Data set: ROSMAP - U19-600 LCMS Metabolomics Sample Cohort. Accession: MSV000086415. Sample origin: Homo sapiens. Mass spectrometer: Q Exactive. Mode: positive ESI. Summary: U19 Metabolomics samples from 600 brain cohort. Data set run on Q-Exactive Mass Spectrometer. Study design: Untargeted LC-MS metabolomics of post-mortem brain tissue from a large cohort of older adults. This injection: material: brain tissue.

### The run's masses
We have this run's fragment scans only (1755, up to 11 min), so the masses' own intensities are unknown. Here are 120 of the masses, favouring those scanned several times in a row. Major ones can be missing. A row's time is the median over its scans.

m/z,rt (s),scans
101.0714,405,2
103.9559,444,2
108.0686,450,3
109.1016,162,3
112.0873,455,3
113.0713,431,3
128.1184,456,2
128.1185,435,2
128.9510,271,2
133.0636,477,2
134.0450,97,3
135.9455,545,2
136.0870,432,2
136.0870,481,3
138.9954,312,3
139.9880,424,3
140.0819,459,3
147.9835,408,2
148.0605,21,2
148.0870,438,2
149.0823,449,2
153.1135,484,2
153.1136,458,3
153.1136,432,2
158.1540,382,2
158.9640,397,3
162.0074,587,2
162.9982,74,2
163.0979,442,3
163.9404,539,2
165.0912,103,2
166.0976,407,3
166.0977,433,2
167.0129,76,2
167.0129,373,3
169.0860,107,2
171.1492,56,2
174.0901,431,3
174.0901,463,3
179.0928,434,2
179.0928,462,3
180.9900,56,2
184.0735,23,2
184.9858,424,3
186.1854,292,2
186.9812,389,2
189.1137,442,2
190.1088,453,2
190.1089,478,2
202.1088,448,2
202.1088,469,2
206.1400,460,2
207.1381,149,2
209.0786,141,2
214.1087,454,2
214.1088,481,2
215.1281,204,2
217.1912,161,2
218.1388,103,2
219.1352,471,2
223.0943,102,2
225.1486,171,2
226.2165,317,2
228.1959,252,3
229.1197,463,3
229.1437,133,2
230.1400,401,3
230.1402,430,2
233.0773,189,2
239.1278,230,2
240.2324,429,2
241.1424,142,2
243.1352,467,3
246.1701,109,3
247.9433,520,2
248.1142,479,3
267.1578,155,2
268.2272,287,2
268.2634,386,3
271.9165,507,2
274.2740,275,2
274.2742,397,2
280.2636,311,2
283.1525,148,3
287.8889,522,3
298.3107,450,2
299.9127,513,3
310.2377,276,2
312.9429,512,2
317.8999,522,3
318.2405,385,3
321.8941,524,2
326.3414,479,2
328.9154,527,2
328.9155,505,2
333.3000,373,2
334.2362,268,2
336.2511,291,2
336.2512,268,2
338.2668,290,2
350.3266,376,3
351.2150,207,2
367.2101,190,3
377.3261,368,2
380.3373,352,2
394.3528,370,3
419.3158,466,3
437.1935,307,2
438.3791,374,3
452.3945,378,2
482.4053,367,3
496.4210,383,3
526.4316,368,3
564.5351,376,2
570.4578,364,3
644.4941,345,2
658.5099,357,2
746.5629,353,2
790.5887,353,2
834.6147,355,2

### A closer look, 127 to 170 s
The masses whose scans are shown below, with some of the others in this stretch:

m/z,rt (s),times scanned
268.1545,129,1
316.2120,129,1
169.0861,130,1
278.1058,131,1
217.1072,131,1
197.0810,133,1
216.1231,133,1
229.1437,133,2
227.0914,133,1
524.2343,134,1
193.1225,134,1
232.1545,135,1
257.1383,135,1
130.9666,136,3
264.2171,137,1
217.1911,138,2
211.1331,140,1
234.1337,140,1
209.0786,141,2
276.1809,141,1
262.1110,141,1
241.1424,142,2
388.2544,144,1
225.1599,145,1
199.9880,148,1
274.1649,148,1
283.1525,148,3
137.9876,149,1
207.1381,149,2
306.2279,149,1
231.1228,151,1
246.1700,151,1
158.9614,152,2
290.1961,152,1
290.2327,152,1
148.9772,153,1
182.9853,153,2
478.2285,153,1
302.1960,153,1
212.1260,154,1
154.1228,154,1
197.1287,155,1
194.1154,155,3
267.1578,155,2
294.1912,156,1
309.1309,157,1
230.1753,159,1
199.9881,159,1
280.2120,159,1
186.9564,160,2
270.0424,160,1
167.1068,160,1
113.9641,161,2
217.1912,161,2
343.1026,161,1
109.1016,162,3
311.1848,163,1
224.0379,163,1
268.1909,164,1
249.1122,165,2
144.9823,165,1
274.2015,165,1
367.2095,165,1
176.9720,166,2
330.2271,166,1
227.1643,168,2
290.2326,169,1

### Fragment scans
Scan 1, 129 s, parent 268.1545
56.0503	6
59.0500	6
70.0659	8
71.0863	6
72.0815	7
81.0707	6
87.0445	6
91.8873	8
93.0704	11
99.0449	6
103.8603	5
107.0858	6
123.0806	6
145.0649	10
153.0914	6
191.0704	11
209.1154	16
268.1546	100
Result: C14H22NO4+; most likely C14H21NO4 as [M+H]+. No structure assigned.
Peak assignments:
m/z 268.1546 C14H22NO4+ (precursor)
m/z 191.0704 C11H11O3+
m/z 153.0914 C9H13O2+
m/z 145.0649 C10H9O+
m/z 123.0806 C8H11O+
m/z 107.0858 C8H11+
m/z 99.0449 C5H7O2+
m/z 93.0704 C7H9+
m/z 87.0445 C4H7O2+
m/z 81.0707 C6H9+
m/z 72.0815 C4H10N+
m/z 71.0863 C5H11+
m/z 70.0659 C4H8N+
m/z 59.0500 C3H7O+
m/z 56.0503 C3H6N+

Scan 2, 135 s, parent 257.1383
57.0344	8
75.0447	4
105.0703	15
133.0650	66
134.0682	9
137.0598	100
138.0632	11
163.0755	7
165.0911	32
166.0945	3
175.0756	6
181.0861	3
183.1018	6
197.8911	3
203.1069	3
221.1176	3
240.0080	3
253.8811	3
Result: C13H21O5+; most likely C13H20O5 as [M+H]+. No structure assigned.
Candidates for C13H20O5 [M+H]+, with the chance of each:
2-[4-(3-Hydroxypropyl)-2-methoxyphenoxy]-1,3-propanediol, COc1cc(CCCO)ccc1OC(CO)CO, p=0.18
something else, p=0.82
Peak assignments:
m/z 183.1018 C10H15O3+ (loss of C3H6O2)
m/z 175.0756 C11H11O2+
m/z 165.0911 C10H13O2+ (loss of C3H8O3)
m/z 163.0755 C10H11O2+
m/z 137.0598 C8H9O2+
m/z 133.0650 C9H9O+
m/z 105.0703 C8H9+
m/z 75.0447 C3H7O2+
m/z 57.0344 C3H5O+

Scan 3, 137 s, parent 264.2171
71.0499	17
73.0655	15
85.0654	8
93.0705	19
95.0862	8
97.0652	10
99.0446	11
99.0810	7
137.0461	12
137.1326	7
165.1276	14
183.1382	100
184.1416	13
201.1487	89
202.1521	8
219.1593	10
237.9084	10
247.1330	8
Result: Ion formula C13H30NO4+; adduct and structure open.
Peak assignments:
m/z 219.1593 C11H23O4+ (loss of C2H7N)
m/z 201.1487 C11H21O3+
m/z 183.1382 C11H19O2+
m/z 165.1276 C11H17O+
m/z 137.1326 C10H17+
m/z 99.0810 C6H11O+
m/z 99.0446 C5H7O2+
m/z 97.0652 C6H9O+
m/z 95.0862 C7H11+
m/z 93.0705 C7H9+
m/z 85.0654 C5H9O+
m/z 73.0655 C4H9O+
m/z 71.0499 C4H7O+

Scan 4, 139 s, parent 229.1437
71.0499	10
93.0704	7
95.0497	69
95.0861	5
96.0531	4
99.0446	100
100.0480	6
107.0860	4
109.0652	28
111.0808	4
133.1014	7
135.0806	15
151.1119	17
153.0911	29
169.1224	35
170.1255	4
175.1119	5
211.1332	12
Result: C12H21O4+; most likely C12H20O4 as [M+H]+. No structure assigned.
Peak assignments:
m/z 211.1332 C12H19O3+ (loss of H2O)
m/z 175.1119 C12H15O+ (loss of 3 H2O)
m/z 169.1224 C10H17O2+ (loss of C2H4O2)
m/z 153.0911 C9H13O2+ (loss of C3H8O2)
m/z 151.1119 C10H15O+ (loss of C2H6O3)
m/z 135.0806 C9H11O+
m/z 133.1014 C10H13+
m/z 111.0808 C7H11O+
m/z 109.0652 C7H9O+
m/z 99.0446 C5H7O2+
m/z 95.0861 C7H11+
m/z 95.0497 C6H7O+
m/z 93.0704 C7H9+
m/z 71.0499 C4H7O+

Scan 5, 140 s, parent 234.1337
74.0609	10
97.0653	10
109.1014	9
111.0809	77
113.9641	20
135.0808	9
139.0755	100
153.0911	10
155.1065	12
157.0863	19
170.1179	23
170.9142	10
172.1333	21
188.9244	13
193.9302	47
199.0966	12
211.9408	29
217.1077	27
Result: Ion formula C10H20NO5+; adduct and structure open.
Peak assignments:
m/z 217.1077 C10H17O5+ (loss of NH3)
m/z 199.0966 C10H15O4+ (loss of H2O + NH3)
m/z 172.1333 C9H18NO2+ (loss of CH2O3)
m/z 170.1179 C9H16NO2+ (loss of CH2O2 + H2O)
m/z 157.0863 C8H13O3+ (loss of C2H7NO2)
m/z 155.1065 C9H15O2+ (loss of CH5NO3)
m/z 153.0911 C9H13O2+
m/z 139.0755 C8H11O2+
m/z 135.0808 C9H11O+
m/z 111.0809 C7H11O+
m/z 109.1014 C8H13+
m/z 97.0653 C6H9O+

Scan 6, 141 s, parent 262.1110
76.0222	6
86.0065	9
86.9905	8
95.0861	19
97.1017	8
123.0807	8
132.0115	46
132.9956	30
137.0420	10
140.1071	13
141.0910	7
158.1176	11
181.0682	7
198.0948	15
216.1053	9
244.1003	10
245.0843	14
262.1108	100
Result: C11H20NO4S+; most likely C11H19NO4S as [M+H]+. No structure assigned.
Candidates for C11H19NO4S [M+H]+, with the chance of each:
O=C(O)CCCCCCC1NC(C(=O)O)CS1 (in silico), p=0.18
something else, p=0.82
Peak assignments:
m/z 262.1108 C11H20NO4S+ (precursor)
m/z 245.0843 C11H17O4S+ (loss of NH3)
m/z 244.1003 C11H18NO3S+ (loss of H2O)
m/z 216.1053 C10H18NO2S+ (loss of CH2O2)
m/z 198.0948 C10H16NOS+ (loss of CH2O2 + H2O)
m/z 181.0682 C10H13OS+
m/z 158.1176 C8H16NO2+
m/z 141.0910 C8H13O2+
m/z 140.1071 C8H14NO+
m/z 137.0420 C8H9S+
m/z 132.9956 C4H5O3S+
m/z 132.0115 C4H6NO2S+
m/z 123.0807 C8H11O+
m/z 97.1017 C7H13+
m/z 95.0861 C7H11+
m/z 86.9905 C3H3OS+
m/z 86.0065 C3H4NS+
m/z 76.0222 C2H6NS+

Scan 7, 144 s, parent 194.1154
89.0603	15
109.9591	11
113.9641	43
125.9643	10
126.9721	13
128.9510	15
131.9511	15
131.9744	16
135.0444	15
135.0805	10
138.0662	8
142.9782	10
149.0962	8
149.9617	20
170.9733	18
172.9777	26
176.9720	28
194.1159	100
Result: Likely inorganic or metal-containing ion. A better scan would help confirm this.

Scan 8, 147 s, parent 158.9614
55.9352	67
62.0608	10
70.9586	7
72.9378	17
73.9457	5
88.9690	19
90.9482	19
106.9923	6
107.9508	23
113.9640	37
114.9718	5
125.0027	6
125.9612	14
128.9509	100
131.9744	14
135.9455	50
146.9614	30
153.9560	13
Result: Likely salt cluster ion.

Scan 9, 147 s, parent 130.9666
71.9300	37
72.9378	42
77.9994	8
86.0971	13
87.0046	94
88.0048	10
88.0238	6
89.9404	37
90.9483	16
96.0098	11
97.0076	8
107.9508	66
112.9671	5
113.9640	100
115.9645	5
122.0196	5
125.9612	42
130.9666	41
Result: Probably not a sample metabolite as such: iron adduct ion, FeC2H5NO2+.

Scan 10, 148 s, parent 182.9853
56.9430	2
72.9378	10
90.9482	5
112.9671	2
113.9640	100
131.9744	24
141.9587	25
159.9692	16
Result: Likely inorganic or metal-containing ion.

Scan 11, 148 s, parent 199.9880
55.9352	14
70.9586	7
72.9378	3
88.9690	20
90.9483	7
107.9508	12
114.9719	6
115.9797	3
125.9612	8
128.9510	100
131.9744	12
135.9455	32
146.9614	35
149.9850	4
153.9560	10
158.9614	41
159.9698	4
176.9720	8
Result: Likely inorganic or metal-containing ion.

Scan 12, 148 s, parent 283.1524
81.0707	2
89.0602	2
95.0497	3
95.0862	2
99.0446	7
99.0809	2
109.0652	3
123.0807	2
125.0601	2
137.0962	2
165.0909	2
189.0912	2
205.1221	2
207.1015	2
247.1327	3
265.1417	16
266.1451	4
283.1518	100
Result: C13H24NaO5+; most likely C13H24O5 as [M+Na]+. No structure assigned. A better scan would help confirm this.
Peak assignments:
m/z 283.1518 C13H24NaO5+ (precursor)
m/z 265.1417 C13H22NaO4+ (loss of H2O)
m/z 205.1221 C13H17O2+
m/z 165.0909 C10H13O2+
m/z 137.0962 C9H13O+
m/z 125.0601 C7H9O2+
m/z 123.0807 C8H11O+
m/z 109.0652 C7H9O+
m/z 99.0809 C6H11O+
m/z 99.0446 C5H7O2+
m/z 95.0862 C7H11+
m/z 95.0497 C6H7O+
m/z 89.0602 C4H9O2+
m/z 81.0707 C6H9+

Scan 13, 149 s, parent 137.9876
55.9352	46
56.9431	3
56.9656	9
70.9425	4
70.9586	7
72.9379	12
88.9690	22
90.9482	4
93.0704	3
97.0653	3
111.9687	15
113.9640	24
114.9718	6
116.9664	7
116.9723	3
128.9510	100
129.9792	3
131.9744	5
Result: Likely inorganic or metal-containing ion.

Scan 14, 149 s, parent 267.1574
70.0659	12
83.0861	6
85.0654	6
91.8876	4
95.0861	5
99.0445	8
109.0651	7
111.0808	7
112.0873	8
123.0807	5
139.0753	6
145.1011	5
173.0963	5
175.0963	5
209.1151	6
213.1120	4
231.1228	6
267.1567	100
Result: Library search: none. No confident formula. Low-mass fragments fit 123.0807 C8H11O+, 112.0873 C5H10N3+, 111.0808 C7H11O+, 109.0651 C7H9O+, 99.0445 C5H7O2+, 95.0861 C7H11+, 85.0654 C5H9O+, 83.0861 C6H11+.

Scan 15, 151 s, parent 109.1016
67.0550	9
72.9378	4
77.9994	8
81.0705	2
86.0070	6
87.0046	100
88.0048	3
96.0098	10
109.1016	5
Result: Ion formula C8H13+; adduct and structure open. A better scan would help confirm this. Much of the strong signal is not assigned to this ion.

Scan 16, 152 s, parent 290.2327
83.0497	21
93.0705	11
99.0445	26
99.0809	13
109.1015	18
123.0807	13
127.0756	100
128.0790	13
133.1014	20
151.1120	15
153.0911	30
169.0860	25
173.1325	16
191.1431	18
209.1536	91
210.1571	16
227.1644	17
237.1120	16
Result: Tentative composition C15H32NO4+.
Peak assignments:
m/z 227.1644 C13H23O3+
m/z 209.1536 C13H21O2+
m/z 191.1431 C13H19O+
m/z 173.1325 C13H17+
m/z 153.0911 C9H13O2+
m/z 151.1120 C10H15O+
m/z 133.1014 C10H13+
m/z 127.0756 C7H11O2+
m/z 123.0807 C8H11O+
m/z 109.1015 C8H13+
m/z 99.0809 C6H11O+
m/z 99.0445 C5H7O2+
m/z 93.0705 C7H9+
m/z 83.0497 C5H7O+

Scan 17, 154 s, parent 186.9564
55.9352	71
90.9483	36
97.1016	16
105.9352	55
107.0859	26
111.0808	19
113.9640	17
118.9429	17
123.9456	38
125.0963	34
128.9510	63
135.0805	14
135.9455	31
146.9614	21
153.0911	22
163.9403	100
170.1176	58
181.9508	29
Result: Likely inorganic or metal-containing ion.

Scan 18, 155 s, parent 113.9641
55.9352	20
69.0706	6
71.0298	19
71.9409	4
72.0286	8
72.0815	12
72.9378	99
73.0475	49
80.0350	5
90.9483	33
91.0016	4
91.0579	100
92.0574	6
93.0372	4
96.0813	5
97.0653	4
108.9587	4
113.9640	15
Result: Probably not a sample metabolite as such: iron adduct ion, FeC2H4NO+.

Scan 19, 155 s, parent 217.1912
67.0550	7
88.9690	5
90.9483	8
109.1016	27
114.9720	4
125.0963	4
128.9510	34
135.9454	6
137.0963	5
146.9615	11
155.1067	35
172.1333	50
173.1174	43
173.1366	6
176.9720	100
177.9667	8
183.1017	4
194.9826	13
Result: Tentative composition C11H25N2O2+. Another ion of the same compound would help confirm this. Much of the strong signal is not assigned to this ion.

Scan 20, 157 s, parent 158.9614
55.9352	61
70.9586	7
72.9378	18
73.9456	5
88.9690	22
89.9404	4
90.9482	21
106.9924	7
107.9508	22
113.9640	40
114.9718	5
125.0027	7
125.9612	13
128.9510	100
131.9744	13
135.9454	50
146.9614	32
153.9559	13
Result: Likely salt cluster ion.

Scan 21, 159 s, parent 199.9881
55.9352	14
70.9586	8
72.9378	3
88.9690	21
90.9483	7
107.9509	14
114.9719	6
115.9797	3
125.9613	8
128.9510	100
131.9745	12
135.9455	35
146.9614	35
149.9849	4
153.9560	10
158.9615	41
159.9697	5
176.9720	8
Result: Likely inorganic or metal-containing ion.

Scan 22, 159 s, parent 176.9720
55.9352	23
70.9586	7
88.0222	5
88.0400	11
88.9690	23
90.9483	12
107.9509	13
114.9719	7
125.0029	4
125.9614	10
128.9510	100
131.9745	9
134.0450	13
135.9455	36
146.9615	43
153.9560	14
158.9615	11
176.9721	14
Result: Likely inorganic or metal-containing ion.

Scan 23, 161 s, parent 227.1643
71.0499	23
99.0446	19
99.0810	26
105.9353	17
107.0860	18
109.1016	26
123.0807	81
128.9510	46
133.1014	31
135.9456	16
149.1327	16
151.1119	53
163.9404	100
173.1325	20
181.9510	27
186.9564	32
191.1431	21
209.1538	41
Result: C13H23O3+; most likely C13H22O3 as [M+H]+. No structure assigned.
Peak assignments:
m/z 209.1538 C13H21O2+ (loss of H2O)
m/z 191.1431 C13H19O+ (loss of 2 H2O)
m/z 173.1325 C13H17+ (loss of 3 H2O)
m/z 151.1119 C10H15O+ (loss of C3H8O2)
m/z 149.1327 C11H17+ (loss of C2H6O3)
m/z 133.1014 C10H13+
m/z 123.0807 C8H11O+
m/z 109.1016 C8H13+
m/z 107.0860 C8H11+
m/z 99.0810 C6H11O+
m/z 99.0446 C5H7O2+
m/z 71.0499 C4H7O+

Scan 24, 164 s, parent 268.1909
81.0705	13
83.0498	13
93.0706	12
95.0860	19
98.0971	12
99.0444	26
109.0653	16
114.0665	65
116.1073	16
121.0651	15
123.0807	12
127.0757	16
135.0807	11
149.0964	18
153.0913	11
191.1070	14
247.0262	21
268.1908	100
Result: Ion formula C15H26NO3+; adduct and structure open.
Peak assignments:
m/z 268.1908 C15H26NO3+ (precursor)
m/z 191.1070 C12H15O2+
m/z 153.0913 C9H13O2+
m/z 149.0964 C10H13O+
m/z 135.0807 C9H11O+
m/z 127.0757 C7H11O2+
m/z 123.0807 C8H11O+
m/z 121.0651 C8H9O+
m/z 109.0653 C7H9O+
m/z 99.0444 C5H7O2+
m/z 95.0860 C7H11+
m/z 93.0706 C7H9+
m/z 83.0498 C5H7O+
m/z 81.0705 C6H9+

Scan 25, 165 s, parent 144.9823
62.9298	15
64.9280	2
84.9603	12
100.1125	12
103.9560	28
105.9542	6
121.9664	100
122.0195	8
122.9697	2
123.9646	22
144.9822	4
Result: Likely inorganic or metal-containing ion.

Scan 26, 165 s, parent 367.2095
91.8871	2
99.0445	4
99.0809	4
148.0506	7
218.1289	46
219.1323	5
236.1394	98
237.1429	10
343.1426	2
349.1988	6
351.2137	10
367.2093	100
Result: [M+Na]+ of C18H32O6; a weak lead is delta14-9-PhytoF, CCC(O)C=CC(O)C1CC(O)C(CCCCCCCC(=O)O)O1 or something close to it. A better scan would help confirm this.
Candidates for C18H32O6 [M+Na]+, with the chance of each:
delta14-9-PhytoF, CCC(O)C=CC(O)C1CC(O)C(CCCCCCCC(=O)O)O1, p=0.12
delta10-13-PhytoF, CCC1OC(C(O)C=CC(O)CCCCCCCC(=O)O)CC1O, p=0.05
delta14-10-PhytoF, CCC(O)C=CC1OC(C(O)CCCCCCCC(=O)O)CC1O, p=0.05
FA 18:2+4O, CCC(O)C1CC(O)C(C=CC(O)CCCCCCCC(=O)O)O1, p=0.05
CCC(O)C1CC(O)C(CC=CCC(O)CCCCCC(=O)O)O1, p=0.04
something else, p=0.69
Peak assignments:
m/z 367.2093 C18H32NaO6+ (precursor)
m/z 349.1988 C18H30NaO5+ (loss of H2O)
m/z 99.0445 C5H7O2+

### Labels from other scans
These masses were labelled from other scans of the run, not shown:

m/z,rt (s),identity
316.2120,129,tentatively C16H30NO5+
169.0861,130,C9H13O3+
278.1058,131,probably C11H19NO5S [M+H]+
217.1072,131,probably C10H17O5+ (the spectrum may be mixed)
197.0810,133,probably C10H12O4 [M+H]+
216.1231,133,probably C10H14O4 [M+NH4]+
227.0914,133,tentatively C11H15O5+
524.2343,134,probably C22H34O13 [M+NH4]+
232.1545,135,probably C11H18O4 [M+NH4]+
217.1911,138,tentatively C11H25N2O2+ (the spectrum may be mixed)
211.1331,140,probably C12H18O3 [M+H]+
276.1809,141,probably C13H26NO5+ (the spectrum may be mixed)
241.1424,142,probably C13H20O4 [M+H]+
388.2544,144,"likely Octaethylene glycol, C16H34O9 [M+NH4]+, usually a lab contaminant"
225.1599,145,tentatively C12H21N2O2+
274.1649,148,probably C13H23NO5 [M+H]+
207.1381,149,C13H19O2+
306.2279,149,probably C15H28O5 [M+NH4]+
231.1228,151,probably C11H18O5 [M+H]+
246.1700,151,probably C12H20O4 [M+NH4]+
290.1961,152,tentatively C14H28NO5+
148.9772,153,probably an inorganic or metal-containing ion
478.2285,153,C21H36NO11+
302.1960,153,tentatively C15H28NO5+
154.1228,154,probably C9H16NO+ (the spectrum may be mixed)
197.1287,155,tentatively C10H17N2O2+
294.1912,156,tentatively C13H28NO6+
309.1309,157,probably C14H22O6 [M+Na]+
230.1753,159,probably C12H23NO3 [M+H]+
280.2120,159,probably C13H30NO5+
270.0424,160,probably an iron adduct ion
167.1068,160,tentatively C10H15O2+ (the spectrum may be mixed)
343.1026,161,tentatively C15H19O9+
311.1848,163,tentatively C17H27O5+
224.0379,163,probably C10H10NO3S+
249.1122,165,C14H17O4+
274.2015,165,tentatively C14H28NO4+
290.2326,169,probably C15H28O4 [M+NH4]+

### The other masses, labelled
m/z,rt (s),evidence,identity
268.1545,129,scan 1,probably C14H21NO4 [M+H]+
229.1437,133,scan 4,probably C12H20O4 [M+H]+
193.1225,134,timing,probably [M+H-2H2O]+ of the molecule that gives 229.1437 (C12H20O4)
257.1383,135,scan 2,probably C13H20O5 [M+H]+
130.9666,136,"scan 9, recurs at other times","probably an iron adduct ion (perhaps background, or a peak's tail)"
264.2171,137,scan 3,C13H30NO4+
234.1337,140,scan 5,C10H20NO5+
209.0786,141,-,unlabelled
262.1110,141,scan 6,probably C11H19NO4S [M+H]+
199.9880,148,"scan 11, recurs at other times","probably an inorganic or metal-containing ion (perhaps background, or a peak's tail)"
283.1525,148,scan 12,probably C13H24O5 [M+Na]+
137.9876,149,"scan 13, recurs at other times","probably an inorganic or metal-containing ion (perhaps background, or a peak's tail)"
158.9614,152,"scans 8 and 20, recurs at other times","probably a salt cluster ion (perhaps background, or a peak's tail)"
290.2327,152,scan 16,tentatively C15H32NO4+
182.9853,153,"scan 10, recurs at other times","probably an inorganic or metal-containing ion (perhaps background, or a peak's tail)"
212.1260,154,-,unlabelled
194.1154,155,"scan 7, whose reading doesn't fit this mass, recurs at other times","unlabelled (perhaps background, or a peak's tail)"
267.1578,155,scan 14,unlabelled
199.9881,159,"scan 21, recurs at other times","probably an inorganic or metal-containing ion (perhaps background, or a peak's tail)"
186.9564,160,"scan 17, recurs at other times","probably an inorganic or metal-containing ion (perhaps background, or a peak's tail)"
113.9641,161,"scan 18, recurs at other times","probably an iron adduct ion (perhaps background, or a peak's tail)"
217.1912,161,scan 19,tentatively C11H25N2O2+ (the spectrum may be mixed)
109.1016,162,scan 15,probably C8H13+ (the spectrum may be mixed)
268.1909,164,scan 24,C15H26NO3+
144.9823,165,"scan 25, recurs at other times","probably an inorganic or metal-containing ion (perhaps background, or a peak's tail)"
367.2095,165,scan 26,"tentatively delta14-9-PhytoF or an isomer, C18H32O6 [M+Na]+"
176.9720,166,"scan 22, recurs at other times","probably an inorganic or metal-containing ion (perhaps background, or a peak's tail)"
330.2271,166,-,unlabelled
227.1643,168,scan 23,probably C13H22O3 [M+H]+

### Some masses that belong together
- At 133 s, 2 masses probably come from one molecule, C12H20O4: 229.1437 [M+H]+ and 193.1225 [M+H-2H2O]+.